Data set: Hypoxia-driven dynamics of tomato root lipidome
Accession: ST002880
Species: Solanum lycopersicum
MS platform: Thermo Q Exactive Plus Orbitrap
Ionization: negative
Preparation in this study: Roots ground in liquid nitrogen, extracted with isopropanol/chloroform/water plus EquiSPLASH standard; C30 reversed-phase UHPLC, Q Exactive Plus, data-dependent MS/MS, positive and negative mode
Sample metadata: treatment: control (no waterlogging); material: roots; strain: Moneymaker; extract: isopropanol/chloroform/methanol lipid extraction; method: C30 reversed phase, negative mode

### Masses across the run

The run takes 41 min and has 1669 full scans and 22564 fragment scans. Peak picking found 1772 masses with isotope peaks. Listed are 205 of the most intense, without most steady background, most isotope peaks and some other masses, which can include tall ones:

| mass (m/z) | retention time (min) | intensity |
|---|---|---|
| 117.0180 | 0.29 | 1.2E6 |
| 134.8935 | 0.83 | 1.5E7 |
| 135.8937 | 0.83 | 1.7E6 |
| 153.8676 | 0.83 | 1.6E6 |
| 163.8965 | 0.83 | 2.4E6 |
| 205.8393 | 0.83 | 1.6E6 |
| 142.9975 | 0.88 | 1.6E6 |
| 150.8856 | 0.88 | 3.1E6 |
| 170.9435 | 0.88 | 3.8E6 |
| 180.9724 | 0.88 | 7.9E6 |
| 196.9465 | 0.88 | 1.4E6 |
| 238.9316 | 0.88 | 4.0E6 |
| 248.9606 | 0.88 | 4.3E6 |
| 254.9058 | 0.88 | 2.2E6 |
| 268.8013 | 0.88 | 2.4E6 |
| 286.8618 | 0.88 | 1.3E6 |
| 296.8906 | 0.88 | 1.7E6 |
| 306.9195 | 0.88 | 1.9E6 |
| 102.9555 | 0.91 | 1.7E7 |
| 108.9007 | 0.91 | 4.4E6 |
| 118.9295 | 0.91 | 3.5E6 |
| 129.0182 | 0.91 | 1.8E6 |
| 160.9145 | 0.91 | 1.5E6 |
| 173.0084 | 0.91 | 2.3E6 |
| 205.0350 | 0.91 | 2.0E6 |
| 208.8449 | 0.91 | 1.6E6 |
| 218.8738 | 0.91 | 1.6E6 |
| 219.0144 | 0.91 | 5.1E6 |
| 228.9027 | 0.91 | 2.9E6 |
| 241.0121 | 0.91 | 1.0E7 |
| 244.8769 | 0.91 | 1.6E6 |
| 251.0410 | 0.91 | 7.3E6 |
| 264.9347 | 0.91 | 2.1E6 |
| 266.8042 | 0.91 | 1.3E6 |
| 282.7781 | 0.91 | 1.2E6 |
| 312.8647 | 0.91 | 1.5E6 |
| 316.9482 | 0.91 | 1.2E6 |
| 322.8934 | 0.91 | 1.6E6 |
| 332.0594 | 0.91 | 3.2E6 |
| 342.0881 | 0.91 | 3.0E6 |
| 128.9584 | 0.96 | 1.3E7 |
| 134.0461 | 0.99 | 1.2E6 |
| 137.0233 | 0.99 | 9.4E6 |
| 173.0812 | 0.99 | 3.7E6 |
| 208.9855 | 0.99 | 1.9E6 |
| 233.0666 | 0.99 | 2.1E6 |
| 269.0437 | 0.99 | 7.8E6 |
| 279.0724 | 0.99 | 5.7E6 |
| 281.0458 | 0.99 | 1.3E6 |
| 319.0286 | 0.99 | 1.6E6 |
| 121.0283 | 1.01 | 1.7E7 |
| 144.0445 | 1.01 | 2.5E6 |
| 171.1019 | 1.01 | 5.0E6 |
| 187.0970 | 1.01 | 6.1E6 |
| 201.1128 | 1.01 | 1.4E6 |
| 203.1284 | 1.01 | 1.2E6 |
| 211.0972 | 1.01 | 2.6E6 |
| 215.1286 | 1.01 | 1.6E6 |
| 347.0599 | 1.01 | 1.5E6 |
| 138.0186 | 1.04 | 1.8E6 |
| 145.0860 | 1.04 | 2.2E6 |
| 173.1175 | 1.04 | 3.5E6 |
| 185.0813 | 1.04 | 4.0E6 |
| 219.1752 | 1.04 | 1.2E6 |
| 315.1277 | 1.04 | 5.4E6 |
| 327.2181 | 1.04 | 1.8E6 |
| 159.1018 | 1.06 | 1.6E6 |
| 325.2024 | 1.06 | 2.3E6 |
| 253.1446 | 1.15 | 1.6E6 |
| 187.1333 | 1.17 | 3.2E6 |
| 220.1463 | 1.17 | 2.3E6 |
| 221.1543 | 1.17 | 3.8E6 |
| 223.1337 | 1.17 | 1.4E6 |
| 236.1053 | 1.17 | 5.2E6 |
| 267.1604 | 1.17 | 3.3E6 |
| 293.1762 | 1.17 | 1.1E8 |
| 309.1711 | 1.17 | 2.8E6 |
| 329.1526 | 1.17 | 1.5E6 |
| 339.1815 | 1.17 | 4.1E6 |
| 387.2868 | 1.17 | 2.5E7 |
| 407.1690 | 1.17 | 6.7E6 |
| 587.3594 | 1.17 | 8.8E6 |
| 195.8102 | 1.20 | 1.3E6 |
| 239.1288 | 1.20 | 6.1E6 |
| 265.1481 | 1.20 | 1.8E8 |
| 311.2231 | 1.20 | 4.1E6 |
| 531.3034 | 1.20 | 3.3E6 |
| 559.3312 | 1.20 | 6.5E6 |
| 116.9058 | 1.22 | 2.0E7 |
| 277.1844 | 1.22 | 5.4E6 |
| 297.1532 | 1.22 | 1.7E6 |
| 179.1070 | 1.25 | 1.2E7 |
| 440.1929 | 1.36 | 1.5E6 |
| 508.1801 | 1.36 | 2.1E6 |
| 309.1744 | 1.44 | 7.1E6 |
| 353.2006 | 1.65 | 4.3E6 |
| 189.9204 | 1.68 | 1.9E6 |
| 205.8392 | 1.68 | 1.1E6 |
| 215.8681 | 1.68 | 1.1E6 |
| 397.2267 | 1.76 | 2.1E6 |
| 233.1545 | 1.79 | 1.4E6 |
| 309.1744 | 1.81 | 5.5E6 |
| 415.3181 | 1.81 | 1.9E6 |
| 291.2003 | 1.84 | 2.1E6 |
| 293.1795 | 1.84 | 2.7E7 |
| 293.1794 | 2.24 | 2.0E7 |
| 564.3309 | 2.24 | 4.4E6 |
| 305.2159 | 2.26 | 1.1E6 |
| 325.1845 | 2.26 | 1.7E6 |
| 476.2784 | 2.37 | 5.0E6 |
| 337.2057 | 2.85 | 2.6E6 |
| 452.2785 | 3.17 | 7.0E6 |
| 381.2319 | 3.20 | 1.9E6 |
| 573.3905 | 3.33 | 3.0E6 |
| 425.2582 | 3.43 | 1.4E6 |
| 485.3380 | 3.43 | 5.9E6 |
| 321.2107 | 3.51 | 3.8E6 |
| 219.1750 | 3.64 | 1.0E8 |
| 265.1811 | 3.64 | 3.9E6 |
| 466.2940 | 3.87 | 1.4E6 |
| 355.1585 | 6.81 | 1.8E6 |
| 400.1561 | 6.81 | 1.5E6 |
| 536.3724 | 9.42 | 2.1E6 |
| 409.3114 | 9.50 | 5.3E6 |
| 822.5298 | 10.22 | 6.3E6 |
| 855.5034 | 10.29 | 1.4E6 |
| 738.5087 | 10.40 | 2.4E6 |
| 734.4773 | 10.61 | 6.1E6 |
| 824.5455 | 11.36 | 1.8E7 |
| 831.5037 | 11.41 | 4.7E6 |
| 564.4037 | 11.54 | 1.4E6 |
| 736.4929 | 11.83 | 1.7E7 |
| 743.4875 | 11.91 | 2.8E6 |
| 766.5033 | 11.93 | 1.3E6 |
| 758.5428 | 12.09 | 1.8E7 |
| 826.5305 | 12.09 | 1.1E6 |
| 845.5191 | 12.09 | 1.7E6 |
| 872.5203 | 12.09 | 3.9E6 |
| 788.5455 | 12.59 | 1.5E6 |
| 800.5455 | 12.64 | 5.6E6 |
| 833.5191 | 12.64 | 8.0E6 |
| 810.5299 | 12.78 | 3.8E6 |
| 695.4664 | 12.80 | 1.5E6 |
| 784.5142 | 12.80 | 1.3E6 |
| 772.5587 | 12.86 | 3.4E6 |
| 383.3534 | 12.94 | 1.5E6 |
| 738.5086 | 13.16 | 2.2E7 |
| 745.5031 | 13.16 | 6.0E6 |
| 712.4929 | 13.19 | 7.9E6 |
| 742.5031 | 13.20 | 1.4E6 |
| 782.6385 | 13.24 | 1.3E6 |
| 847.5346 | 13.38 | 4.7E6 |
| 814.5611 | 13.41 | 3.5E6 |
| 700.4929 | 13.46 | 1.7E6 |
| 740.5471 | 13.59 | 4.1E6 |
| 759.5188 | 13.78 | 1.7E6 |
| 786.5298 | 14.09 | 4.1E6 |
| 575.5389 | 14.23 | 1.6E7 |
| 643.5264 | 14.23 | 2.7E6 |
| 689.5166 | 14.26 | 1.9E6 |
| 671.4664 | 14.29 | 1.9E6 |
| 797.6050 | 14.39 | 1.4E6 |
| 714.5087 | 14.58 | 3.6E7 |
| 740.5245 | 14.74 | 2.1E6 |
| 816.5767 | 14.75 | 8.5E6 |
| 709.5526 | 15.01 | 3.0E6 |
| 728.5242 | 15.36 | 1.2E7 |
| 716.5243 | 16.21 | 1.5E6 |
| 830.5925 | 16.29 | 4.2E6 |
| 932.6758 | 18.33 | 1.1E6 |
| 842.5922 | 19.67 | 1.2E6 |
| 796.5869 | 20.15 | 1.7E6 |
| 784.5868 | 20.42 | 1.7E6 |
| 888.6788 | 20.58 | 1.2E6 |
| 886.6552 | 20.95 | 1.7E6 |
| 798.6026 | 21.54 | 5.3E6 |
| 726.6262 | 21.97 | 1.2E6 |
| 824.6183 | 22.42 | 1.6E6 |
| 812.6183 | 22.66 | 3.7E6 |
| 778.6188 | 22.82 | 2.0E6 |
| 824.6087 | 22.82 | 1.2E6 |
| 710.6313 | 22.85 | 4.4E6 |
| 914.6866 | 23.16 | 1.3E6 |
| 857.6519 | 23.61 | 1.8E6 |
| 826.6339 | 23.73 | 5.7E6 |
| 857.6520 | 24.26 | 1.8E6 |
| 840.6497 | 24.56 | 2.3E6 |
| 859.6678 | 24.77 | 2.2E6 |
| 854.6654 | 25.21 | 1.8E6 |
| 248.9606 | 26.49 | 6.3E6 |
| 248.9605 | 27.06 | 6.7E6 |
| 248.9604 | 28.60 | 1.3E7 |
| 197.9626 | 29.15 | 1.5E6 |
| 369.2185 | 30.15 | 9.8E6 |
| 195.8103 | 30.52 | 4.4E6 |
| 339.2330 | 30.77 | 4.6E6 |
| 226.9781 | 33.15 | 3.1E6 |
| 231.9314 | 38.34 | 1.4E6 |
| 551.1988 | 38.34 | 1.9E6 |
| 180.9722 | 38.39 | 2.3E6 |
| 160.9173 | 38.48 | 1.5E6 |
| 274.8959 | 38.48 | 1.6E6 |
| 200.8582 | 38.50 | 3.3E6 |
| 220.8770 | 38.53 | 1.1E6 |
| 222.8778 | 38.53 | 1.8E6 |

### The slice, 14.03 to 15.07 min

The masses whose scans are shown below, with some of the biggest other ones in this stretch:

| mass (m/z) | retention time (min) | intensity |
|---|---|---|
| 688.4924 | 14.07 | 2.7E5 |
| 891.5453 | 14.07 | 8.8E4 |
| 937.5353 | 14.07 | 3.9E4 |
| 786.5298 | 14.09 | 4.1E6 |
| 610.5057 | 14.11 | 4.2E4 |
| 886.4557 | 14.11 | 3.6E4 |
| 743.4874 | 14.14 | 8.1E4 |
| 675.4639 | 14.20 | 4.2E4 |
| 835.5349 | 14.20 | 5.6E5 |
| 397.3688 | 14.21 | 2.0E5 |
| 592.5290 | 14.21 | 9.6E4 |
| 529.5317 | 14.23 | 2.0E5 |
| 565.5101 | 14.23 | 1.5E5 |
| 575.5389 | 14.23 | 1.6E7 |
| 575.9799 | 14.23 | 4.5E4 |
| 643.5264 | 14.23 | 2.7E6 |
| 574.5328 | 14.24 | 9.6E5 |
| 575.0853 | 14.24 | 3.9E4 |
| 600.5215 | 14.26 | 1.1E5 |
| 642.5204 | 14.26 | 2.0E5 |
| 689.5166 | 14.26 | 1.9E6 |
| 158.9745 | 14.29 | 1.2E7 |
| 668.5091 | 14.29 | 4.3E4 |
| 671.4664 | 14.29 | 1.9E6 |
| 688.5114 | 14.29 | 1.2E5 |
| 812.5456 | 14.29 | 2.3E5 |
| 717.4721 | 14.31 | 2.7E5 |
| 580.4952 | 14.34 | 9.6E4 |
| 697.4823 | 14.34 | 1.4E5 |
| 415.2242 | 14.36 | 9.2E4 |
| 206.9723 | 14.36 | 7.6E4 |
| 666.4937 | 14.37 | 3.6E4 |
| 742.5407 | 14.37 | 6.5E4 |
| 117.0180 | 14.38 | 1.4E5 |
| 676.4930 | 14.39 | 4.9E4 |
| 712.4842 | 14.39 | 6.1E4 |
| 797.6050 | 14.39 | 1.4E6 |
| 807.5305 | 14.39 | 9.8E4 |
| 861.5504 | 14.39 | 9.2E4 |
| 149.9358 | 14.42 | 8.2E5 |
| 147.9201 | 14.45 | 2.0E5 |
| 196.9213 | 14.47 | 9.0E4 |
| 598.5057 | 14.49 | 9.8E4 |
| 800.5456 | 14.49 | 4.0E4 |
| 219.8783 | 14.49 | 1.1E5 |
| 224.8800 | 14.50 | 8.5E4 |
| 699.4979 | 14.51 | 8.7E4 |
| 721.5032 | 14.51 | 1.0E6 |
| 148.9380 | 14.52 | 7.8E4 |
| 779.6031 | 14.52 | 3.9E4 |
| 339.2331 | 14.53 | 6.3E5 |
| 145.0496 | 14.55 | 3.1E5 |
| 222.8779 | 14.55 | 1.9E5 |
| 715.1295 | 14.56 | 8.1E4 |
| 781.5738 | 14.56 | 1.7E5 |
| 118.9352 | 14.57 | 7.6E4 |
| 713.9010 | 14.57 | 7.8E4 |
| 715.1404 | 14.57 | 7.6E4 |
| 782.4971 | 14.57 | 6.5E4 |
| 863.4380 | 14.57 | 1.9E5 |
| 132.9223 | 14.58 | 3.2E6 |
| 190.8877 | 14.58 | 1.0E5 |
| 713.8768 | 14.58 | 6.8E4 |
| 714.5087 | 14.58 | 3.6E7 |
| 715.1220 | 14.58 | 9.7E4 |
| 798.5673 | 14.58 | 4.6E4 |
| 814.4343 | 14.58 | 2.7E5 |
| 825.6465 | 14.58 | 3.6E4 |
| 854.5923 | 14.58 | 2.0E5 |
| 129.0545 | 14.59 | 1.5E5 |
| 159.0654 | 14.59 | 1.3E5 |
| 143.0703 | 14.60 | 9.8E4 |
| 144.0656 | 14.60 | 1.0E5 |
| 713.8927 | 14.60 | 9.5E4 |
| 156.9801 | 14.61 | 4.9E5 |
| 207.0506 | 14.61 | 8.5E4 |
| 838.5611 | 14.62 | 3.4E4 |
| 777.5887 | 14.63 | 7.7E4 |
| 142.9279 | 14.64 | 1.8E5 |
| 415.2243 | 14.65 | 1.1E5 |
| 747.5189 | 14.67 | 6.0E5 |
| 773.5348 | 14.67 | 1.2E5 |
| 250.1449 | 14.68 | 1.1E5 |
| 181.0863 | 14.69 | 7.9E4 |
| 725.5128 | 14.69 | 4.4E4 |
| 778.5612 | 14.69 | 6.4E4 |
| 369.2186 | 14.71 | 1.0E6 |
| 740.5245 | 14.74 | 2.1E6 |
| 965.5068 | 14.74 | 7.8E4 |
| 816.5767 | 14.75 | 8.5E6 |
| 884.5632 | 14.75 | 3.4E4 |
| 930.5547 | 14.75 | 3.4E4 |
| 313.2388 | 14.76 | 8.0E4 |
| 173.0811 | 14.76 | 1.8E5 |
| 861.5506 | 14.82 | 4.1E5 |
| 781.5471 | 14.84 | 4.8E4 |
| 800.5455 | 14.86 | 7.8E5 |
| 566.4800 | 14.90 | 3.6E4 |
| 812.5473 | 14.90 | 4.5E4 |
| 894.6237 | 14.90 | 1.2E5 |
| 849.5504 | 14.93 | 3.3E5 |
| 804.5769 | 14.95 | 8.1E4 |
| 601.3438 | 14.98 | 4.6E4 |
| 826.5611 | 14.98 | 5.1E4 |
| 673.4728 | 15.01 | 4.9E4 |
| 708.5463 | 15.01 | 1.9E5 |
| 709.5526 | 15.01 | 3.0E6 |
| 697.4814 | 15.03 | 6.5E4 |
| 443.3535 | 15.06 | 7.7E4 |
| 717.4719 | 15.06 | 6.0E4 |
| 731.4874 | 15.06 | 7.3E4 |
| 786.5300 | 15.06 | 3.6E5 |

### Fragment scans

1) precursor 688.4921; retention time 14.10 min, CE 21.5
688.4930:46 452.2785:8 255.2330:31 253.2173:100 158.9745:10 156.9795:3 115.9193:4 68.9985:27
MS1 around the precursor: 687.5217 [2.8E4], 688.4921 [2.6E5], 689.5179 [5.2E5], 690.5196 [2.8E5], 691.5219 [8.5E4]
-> [M-H]- of PE 16:0_16:1, C37H72NO8P (rule-based lipid annotation). Chain lengths come from the fragments; sn-positions and double-bond positions are open.
Fragment ions:
68.9985 C3HO2-
253.2173 C16H29O2-
255.2330 C16H31O2-
452.2785 C21H43NO7P-
688.4930 C37H71NO8P- precursor

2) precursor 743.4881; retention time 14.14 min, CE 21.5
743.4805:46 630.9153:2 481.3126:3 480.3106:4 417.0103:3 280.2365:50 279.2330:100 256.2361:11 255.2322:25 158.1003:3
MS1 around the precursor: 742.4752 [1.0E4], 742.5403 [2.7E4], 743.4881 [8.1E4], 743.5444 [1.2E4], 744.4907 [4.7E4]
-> Ion formula C40H72O10P-; adduct and structure open.
Fragment ions:
255.2322 C16H31O2-
279.2330 C18H31O2-
743.4805 C40H72O10P- precursor

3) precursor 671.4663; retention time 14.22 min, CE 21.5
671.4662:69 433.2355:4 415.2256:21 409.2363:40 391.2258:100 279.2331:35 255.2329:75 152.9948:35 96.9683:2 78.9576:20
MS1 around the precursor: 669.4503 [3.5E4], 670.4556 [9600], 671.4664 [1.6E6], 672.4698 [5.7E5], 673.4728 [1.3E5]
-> Fragments are those of a phosphatidic acid. Mass fits PA 16:0_18:2, C37H69O8P, as [M-H]-. Double-bond positions are not determined.
Fragment ions:
255.2329 C16H31O2-
279.2331 C18H31O2-
391.2258 C19H36O6P-
409.2363 C19H38O7P-
415.2256 C21H36O6P-
671.4662 C37H68O8P- precursor

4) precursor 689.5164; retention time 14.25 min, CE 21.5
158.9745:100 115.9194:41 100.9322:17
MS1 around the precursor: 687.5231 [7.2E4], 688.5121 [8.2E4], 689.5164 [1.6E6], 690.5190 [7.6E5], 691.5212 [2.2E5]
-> Likely inorganic or metal-containing ion.

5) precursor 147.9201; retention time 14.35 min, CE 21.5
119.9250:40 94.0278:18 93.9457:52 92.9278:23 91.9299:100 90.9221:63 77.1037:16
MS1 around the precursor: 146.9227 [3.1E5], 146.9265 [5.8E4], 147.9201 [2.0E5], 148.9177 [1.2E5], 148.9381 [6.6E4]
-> Likely inorganic or metal-containing ion.

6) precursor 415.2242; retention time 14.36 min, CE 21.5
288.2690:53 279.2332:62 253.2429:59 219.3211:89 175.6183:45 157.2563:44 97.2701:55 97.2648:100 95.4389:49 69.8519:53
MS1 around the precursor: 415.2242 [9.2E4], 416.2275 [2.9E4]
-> Ion formula probably C23H31N2O5-. Much of the strong signal is not assigned to this ion.

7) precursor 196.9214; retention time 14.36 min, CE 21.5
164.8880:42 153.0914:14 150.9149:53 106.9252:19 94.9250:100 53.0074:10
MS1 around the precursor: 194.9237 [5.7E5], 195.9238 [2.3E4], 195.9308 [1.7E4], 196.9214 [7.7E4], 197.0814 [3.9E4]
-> Likely inorganic or metal-containing ion.

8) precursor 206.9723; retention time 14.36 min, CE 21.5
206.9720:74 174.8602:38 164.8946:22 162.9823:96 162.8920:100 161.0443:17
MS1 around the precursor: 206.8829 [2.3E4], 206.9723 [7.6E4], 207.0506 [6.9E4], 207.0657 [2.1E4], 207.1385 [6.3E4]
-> Likely inorganic or metal-containing ion. The spectrum may be mixed.

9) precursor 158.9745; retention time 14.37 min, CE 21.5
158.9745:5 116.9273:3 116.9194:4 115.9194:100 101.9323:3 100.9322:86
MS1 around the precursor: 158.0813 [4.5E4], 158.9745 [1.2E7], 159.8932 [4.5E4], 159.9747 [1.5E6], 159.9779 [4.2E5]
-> Likely inorganic or metal-containing ion.

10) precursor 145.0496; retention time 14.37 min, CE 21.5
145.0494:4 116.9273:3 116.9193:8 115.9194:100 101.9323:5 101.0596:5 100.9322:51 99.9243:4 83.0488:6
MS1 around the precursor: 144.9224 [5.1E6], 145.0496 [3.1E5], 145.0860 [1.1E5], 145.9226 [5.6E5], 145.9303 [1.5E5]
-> Likely inorganic or metal-containing ion. The spectrum may be mixed.

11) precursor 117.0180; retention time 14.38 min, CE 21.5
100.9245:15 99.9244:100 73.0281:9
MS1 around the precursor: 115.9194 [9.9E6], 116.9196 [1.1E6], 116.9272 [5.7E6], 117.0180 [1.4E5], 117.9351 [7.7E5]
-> Likely inorganic or metal-containing ion. The spectrum may be mixed.

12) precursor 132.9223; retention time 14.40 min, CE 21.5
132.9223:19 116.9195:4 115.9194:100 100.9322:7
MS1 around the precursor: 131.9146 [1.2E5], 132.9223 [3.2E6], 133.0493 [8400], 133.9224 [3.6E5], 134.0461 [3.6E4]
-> Likely inorganic or metal-containing ion. This scan alone may not settle the call.

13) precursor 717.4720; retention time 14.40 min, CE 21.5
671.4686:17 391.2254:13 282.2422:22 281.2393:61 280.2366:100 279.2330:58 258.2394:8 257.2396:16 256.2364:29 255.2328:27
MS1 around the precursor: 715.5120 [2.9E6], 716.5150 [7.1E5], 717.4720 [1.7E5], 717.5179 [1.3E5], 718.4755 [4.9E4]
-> Appears at about the same time as scan 3, and together they fit one molecule, C37H69O8P, as [M-H]- there and [M+HCOO]- here. The ion is then C38H70O10P-.

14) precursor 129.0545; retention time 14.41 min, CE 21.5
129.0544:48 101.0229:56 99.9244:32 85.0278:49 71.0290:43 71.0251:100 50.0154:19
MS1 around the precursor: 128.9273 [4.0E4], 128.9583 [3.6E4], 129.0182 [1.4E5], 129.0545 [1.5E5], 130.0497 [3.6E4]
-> Mass differences fit C2H4 to 101.0229. Formula: undetermined. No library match. The spectrum may be mixed.

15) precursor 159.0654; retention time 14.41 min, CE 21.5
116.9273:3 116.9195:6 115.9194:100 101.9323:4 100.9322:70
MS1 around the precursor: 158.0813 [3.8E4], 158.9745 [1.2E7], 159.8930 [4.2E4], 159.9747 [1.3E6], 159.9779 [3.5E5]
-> Likely inorganic or metal-containing ion. The spectrum may be mixed.

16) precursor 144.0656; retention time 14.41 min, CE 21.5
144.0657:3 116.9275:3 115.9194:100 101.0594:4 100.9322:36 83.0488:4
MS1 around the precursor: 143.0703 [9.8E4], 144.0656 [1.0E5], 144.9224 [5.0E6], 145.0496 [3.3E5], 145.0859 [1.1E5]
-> Likely inorganic or metal-containing ion.

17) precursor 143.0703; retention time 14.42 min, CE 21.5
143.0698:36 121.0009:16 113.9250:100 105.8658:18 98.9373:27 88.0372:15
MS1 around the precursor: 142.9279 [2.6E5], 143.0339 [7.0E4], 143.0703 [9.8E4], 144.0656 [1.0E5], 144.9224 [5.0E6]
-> Likely inorganic or metal-containing ion. This scan alone may not settle the call. The spectrum may be mixed.

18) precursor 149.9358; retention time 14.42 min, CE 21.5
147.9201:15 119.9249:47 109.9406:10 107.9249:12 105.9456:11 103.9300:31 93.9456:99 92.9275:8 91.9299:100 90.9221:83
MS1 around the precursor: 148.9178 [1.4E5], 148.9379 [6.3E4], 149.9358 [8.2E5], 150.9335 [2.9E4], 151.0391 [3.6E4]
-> Likely inorganic or metal-containing ion.

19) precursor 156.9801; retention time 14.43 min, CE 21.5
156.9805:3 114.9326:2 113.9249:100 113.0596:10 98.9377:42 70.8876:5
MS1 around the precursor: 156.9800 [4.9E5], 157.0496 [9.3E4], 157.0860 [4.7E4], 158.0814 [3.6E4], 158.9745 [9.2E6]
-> Likely inorganic or metal-containing ion.

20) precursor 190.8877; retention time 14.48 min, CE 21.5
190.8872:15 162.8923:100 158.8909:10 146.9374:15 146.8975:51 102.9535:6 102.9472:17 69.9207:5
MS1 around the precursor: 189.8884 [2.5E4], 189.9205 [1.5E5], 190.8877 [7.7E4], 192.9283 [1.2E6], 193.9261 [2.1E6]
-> Likely inorganic or metal-containing ion.

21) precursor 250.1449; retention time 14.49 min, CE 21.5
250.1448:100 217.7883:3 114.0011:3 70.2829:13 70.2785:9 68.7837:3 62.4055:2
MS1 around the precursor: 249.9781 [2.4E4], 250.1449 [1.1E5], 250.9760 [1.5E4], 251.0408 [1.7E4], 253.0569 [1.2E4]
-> Likely inorganic or metal-containing ion. This scan alone may not settle the call.

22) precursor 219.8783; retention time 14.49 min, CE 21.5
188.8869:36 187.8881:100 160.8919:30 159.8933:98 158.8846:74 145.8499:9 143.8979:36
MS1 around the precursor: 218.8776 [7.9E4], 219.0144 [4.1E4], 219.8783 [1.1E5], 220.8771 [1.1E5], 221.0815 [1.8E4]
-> Likely inorganic or metal-containing ion.

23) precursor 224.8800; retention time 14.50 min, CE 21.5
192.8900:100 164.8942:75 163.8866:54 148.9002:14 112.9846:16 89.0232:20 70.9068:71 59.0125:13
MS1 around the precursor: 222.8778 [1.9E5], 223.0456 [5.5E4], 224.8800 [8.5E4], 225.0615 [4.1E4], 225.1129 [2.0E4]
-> Likely inorganic or metal-containing ion.

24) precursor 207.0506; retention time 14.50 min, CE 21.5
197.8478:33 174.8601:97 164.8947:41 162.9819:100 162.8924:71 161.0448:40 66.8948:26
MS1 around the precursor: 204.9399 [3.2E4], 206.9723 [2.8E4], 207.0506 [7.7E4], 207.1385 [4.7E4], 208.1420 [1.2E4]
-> Likely inorganic or metal-containing ion.

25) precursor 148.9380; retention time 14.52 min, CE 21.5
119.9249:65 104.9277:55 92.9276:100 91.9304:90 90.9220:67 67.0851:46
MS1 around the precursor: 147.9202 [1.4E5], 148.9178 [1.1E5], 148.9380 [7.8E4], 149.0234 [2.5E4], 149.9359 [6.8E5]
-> Likely inorganic or metal-containing ion. The spectrum may be mixed.

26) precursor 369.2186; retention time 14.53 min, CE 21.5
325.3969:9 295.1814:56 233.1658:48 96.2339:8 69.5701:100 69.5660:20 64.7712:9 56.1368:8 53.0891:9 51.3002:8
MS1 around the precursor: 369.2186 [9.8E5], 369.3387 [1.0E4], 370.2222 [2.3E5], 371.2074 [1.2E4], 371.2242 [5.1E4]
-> Ion formula probably C22H29N2O3-. Much of the strong signal is not assigned to this ion.

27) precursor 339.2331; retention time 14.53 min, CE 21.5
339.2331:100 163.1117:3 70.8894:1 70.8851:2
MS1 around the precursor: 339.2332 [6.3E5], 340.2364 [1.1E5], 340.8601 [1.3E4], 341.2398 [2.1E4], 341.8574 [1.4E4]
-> Ion formula C23H31O2-; adduct and structure open. This scan alone may not settle the call.

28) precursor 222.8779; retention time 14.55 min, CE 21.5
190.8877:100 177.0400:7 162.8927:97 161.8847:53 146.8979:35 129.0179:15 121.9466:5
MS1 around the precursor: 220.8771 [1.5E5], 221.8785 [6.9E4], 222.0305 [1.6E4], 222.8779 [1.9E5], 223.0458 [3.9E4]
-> Likely inorganic or metal-containing ion.

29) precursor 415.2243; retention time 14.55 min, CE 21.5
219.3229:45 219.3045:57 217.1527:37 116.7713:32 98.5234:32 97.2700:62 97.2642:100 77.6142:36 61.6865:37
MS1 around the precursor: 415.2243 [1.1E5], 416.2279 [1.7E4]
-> Ion formula probably C23H31N2O5-. Another ion of the same compound would help confirm this. Much of the strong signal is not assigned to this ion.

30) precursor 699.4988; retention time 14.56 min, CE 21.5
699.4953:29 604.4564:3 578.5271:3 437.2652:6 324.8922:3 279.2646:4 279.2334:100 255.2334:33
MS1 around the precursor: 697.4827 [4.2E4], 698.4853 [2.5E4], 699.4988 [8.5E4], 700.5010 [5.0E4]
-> Likely formula C39H73O8P ([M-H]-, ion C39H72O8P-). This scan alone may not settle the call.
Candidates for C39H73O8P [M-H]-, with the chance of each:
CCCCCC=CCC=CCCCCCCCC(=O)OCC(COP(=O)(O)OCC)OC(=O)CCCCCCCCCCCCCCC, p=0.29
1-palmitoyl-2-linoleoyl-glycero-3-phosphoethanol, CCCCCC=CCC=CCCCCCCCC(=O)OC(COC(=O)CCCCCCCCCCCCCCC)COP(=O)(O)OCC, p=0.26
CCCCC=CCC=CCCCCCCCC(=O)OC(COC(=O)CCCCCCCCCCCCCCCC)COP(=O)(O)OCC, p=0.06
CCCCCC=CCC=CCCCCCCCC(=O)OC(COC(=O)C(C)CCCCCCCCCCCCC)COP(=O)(O)OCC, p=0.05
not listed, p=0.34
Fragment ions:
255.2334 C16H31O2-
279.2334 C18H31O2-
699.4953 C39H72O8P- precursor

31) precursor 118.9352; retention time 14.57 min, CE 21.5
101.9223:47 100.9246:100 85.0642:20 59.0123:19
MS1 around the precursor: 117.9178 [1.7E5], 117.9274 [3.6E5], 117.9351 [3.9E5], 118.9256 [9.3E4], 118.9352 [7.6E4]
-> Likely inorganic or metal-containing ion. This scan alone may not settle the call. The spectrum may be mixed.

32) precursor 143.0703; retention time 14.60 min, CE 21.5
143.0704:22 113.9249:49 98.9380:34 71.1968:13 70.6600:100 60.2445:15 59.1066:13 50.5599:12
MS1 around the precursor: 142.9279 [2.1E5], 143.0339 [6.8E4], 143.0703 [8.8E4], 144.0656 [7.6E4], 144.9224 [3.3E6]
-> Likely inorganic or metal-containing ion. The spectrum may be mixed.

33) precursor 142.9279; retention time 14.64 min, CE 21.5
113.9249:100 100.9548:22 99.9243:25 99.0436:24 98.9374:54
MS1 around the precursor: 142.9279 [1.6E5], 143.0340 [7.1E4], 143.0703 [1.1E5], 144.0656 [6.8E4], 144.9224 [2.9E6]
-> Likely inorganic or metal-containing ion. The spectrum may be mixed.

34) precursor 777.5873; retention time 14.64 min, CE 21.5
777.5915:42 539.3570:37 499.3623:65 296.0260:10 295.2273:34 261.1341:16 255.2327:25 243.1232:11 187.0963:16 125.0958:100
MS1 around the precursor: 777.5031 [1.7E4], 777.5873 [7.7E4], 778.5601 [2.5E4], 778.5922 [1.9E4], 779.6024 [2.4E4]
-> Ion formula C46H81O9-; adduct and structure open.

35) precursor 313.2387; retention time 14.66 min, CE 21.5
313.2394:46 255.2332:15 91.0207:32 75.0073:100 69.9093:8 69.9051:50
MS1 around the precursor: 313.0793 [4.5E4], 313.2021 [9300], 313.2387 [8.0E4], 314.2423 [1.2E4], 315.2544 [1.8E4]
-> Ion formula C18H33O4-; adduct and structure open.

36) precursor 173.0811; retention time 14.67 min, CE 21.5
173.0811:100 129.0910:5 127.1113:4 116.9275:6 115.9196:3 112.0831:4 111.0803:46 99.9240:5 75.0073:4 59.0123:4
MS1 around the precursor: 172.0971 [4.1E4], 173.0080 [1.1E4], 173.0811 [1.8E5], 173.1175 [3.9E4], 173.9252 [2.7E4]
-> Likely inorganic or metal-containing ion. This scan alone may not settle the call.

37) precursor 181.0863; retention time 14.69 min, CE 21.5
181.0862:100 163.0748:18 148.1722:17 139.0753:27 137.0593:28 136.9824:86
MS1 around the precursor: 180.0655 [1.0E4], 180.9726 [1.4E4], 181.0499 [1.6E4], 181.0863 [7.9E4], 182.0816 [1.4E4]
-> Mass differences fit H2O to 163.0748, C2H2O to 139.0753. Formula: undetermined. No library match.

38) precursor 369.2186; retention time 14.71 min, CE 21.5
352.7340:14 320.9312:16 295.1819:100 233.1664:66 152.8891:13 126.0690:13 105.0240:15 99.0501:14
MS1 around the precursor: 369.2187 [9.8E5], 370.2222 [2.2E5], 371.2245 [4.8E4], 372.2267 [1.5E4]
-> Ion formula probably C22H29N2O3-. This scan alone may not settle the call.
Fragment ions:
233.1664 C14H21N2O-
295.1819 C19H23N2O-

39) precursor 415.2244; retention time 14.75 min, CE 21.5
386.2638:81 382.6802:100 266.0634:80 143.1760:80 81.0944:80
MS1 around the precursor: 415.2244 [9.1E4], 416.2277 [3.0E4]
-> Ion formula probably C23H31N2O5-. Another ion of the same compound would help confirm this. Much of the strong signal is not assigned to this ion.

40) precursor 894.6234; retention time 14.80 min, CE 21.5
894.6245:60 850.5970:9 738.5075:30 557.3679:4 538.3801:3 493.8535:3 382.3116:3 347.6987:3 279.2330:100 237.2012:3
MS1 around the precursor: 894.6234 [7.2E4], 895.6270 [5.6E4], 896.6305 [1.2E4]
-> A weak lead: PS 44:4, C50H90NO10P, [M-H]-.
Fragment ions:
279.2330 C18H31O2-
738.5075 C41H73NO8P-
850.5970 C48H85NO9P-
894.6245 C50H89NO10P- precursor

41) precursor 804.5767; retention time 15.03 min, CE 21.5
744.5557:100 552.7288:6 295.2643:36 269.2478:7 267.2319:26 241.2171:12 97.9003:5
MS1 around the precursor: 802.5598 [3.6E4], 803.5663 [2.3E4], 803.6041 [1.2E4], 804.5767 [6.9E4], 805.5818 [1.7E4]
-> PC 34:1, C42H82NO8P, [M+HCOO]-; phosphatidylcholine by its class-specific fragments. Only the total of carbons and double bonds is known.
Fragment ions:
241.2171 C15H29O2-
269.2478 C17H33O2-
295.2643 C19H35O2-
744.5557 C41H79NO8P-

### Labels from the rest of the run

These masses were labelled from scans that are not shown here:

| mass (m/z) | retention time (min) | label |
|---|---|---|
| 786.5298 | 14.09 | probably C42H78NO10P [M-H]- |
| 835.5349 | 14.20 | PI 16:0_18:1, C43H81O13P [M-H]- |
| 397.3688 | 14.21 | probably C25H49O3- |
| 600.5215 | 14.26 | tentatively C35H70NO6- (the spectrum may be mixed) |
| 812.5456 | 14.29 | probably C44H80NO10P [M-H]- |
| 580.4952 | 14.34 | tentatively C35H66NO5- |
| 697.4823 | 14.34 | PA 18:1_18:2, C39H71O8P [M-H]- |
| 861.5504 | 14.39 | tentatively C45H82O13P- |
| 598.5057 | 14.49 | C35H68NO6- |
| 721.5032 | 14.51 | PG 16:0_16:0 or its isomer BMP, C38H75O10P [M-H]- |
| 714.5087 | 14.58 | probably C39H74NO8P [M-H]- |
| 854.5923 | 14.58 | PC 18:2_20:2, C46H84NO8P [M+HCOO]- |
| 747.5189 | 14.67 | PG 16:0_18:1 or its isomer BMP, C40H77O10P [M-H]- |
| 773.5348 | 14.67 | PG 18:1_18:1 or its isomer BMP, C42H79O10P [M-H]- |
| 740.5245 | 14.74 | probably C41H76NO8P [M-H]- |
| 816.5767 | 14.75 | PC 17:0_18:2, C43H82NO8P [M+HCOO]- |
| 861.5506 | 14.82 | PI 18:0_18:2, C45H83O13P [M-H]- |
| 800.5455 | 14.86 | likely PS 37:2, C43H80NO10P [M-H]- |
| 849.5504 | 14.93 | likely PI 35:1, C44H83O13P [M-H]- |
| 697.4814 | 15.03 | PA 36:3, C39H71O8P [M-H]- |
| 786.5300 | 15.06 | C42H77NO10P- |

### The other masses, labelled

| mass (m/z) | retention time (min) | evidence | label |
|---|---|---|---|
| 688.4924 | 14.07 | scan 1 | PE 16:0_16:1, C37H72NO8P [M-H]- |
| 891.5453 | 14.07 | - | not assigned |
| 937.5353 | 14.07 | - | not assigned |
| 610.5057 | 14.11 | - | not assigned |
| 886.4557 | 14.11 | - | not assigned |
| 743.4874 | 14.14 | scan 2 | C40H72O10P- |
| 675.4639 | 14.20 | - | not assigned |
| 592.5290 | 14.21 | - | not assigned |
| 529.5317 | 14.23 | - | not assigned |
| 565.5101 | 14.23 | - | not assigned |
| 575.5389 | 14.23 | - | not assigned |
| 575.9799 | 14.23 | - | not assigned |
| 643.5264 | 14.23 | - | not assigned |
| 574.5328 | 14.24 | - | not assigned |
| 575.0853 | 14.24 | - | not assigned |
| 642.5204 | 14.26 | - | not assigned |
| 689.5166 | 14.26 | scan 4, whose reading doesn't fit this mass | not assigned |
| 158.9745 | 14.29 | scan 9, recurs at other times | probably an inorganic or metal-containing ion (perhaps background, or a peak's tail) |
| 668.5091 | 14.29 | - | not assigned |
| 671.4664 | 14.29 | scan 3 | PA 16:0_18:2, C37H69O8P [M-H]- |
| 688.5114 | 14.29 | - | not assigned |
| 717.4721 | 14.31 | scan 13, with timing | probably [M+HCOO]- of the molecule that gives 671.4664 (PA 16:0_18:2) |
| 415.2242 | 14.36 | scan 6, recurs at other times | tentatively C23H31N2O5- (the spectrum may be mixed) (perhaps background, or a peak's tail) |
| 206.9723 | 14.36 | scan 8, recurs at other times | probably an inorganic or metal-containing ion (perhaps background, or a peak's tail) |
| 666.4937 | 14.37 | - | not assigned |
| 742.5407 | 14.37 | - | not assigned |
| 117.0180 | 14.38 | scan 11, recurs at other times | probably an inorganic or metal-containing ion (perhaps background, or a peak's tail) |
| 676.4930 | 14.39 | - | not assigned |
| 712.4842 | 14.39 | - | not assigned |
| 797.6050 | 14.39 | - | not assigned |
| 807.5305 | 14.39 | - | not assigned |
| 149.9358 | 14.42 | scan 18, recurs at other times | probably an inorganic or metal-containing ion (perhaps background, or a peak's tail) |
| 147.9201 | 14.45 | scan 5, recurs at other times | probably an inorganic or metal-containing ion (perhaps background, or a peak's tail) |
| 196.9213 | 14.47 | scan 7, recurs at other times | probably an inorganic or metal-containing ion (perhaps background, or a peak's tail) |
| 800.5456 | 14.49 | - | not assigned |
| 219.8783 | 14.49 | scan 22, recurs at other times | probably an inorganic or metal-containing ion (perhaps background, or a peak's tail) |
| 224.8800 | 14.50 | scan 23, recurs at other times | probably an inorganic or metal-containing ion (perhaps background, or a peak's tail) |
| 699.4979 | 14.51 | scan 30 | probably C39H73O8P [M-H]- |
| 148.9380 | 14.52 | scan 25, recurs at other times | probably an inorganic or metal-containing ion (perhaps background, or a peak's tail) |
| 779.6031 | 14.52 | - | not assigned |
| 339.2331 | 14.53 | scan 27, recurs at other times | probably C23H31O2- (perhaps background, or a peak's tail) |
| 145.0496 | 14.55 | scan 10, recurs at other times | probably an inorganic or metal-containing ion (perhaps background, or a peak's tail) |
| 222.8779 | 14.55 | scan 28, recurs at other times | probably an inorganic or metal-containing ion (perhaps background, or a peak's tail) |
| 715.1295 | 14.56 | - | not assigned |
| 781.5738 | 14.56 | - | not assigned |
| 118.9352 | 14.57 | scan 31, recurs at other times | probably an inorganic or metal-containing ion (perhaps background, or a peak's tail) |
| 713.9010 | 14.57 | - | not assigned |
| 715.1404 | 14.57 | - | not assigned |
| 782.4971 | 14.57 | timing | probably [M-H+HCOONa]- of the molecule that gives 714.5087 (C39H74NO8P) |
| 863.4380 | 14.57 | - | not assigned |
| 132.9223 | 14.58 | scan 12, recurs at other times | probably an inorganic or metal-containing ion (perhaps background, or a peak's tail) |
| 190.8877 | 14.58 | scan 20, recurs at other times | probably an inorganic or metal-containing ion (perhaps background, or a peak's tail) |
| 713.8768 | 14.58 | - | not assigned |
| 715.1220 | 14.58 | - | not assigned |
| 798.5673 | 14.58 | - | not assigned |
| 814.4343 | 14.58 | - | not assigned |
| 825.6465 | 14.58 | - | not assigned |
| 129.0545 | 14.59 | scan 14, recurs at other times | not assigned (perhaps background, or a peak's tail) |
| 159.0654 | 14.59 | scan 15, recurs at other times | probably an inorganic or metal-containing ion (perhaps background, or a peak's tail) |
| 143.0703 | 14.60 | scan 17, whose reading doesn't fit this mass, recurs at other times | not assigned (perhaps background, or a peak's tail) |
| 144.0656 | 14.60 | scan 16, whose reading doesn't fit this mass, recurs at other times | not assigned (perhaps background, or a peak's tail) |
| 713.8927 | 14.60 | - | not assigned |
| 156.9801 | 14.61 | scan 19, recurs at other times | probably an inorganic or metal-containing ion (perhaps background, or a peak's tail) |
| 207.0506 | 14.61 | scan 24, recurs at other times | probably an inorganic or metal-containing ion (perhaps background, or a peak's tail) |
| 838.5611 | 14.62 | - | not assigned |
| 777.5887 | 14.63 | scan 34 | probably C46H81O9- |
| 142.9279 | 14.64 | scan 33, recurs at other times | probably an inorganic or metal-containing ion (perhaps background, or a peak's tail) |
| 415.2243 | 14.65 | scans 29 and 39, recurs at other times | tentatively C23H31N2O5- (the spectrum may be mixed) (perhaps background, or a peak's tail) |
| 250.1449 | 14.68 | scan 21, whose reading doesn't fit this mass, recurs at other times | not assigned (perhaps background, or a peak's tail) |
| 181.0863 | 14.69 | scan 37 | not assigned |
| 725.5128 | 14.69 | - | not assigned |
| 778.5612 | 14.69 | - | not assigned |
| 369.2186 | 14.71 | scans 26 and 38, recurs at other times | tentatively C22H29N2O3- (the spectrum may be mixed) (perhaps background, or a peak's tail) |
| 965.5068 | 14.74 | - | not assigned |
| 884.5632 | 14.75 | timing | probably [M+HCOO+HCOONa]- of the molecule that gives 816.5767 (PC 17:0_18:2) |
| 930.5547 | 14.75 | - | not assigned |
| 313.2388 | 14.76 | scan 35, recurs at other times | probably C18H33O4- (perhaps background, or a peak's tail) |
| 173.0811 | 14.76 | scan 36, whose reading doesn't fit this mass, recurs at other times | not assigned (perhaps background, or a peak's tail) |
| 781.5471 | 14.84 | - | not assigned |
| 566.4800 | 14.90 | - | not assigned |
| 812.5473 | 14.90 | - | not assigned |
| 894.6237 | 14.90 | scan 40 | tentatively PS 44:4, C50H90NO10P [M-H]- |
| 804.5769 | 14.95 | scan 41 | PC 34:1, C42H82NO8P [M+HCOO]- |
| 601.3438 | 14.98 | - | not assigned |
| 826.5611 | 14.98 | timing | probably [M-H+HCOONa]- of the molecule that gives 804.5769 (PC 34:1) |
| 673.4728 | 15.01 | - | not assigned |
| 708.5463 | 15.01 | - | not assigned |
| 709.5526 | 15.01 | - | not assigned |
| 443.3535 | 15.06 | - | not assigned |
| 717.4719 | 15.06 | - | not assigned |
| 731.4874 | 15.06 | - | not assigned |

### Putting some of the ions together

- At 14.29 min, 2 masses probably come from one molecule, PA 16:0_18:2 (C37H69O8P): 671.4664 [M-H]- and 717.4721 [M+HCOO]-.
- At 14.58 min, 2 masses probably come from one molecule, C39H74NO8P: 714.5087 [M-H]- and 782.4971 [M-H+HCOONa]-.
- At 14.75 min, 2 masses probably come from one molecule, PC 17:0_18:2 (C43H82NO8P): 816.5767 [M+HCOO]- and 884.5632 [M+HCOO+HCOONa]-.
- At 14.95 min, 2 masses probably come from one molecule, PC 34:1 (C42H82NO8P): 804.5769 [M+HCOO]- and 826.5611 [M-H+HCOONa]-.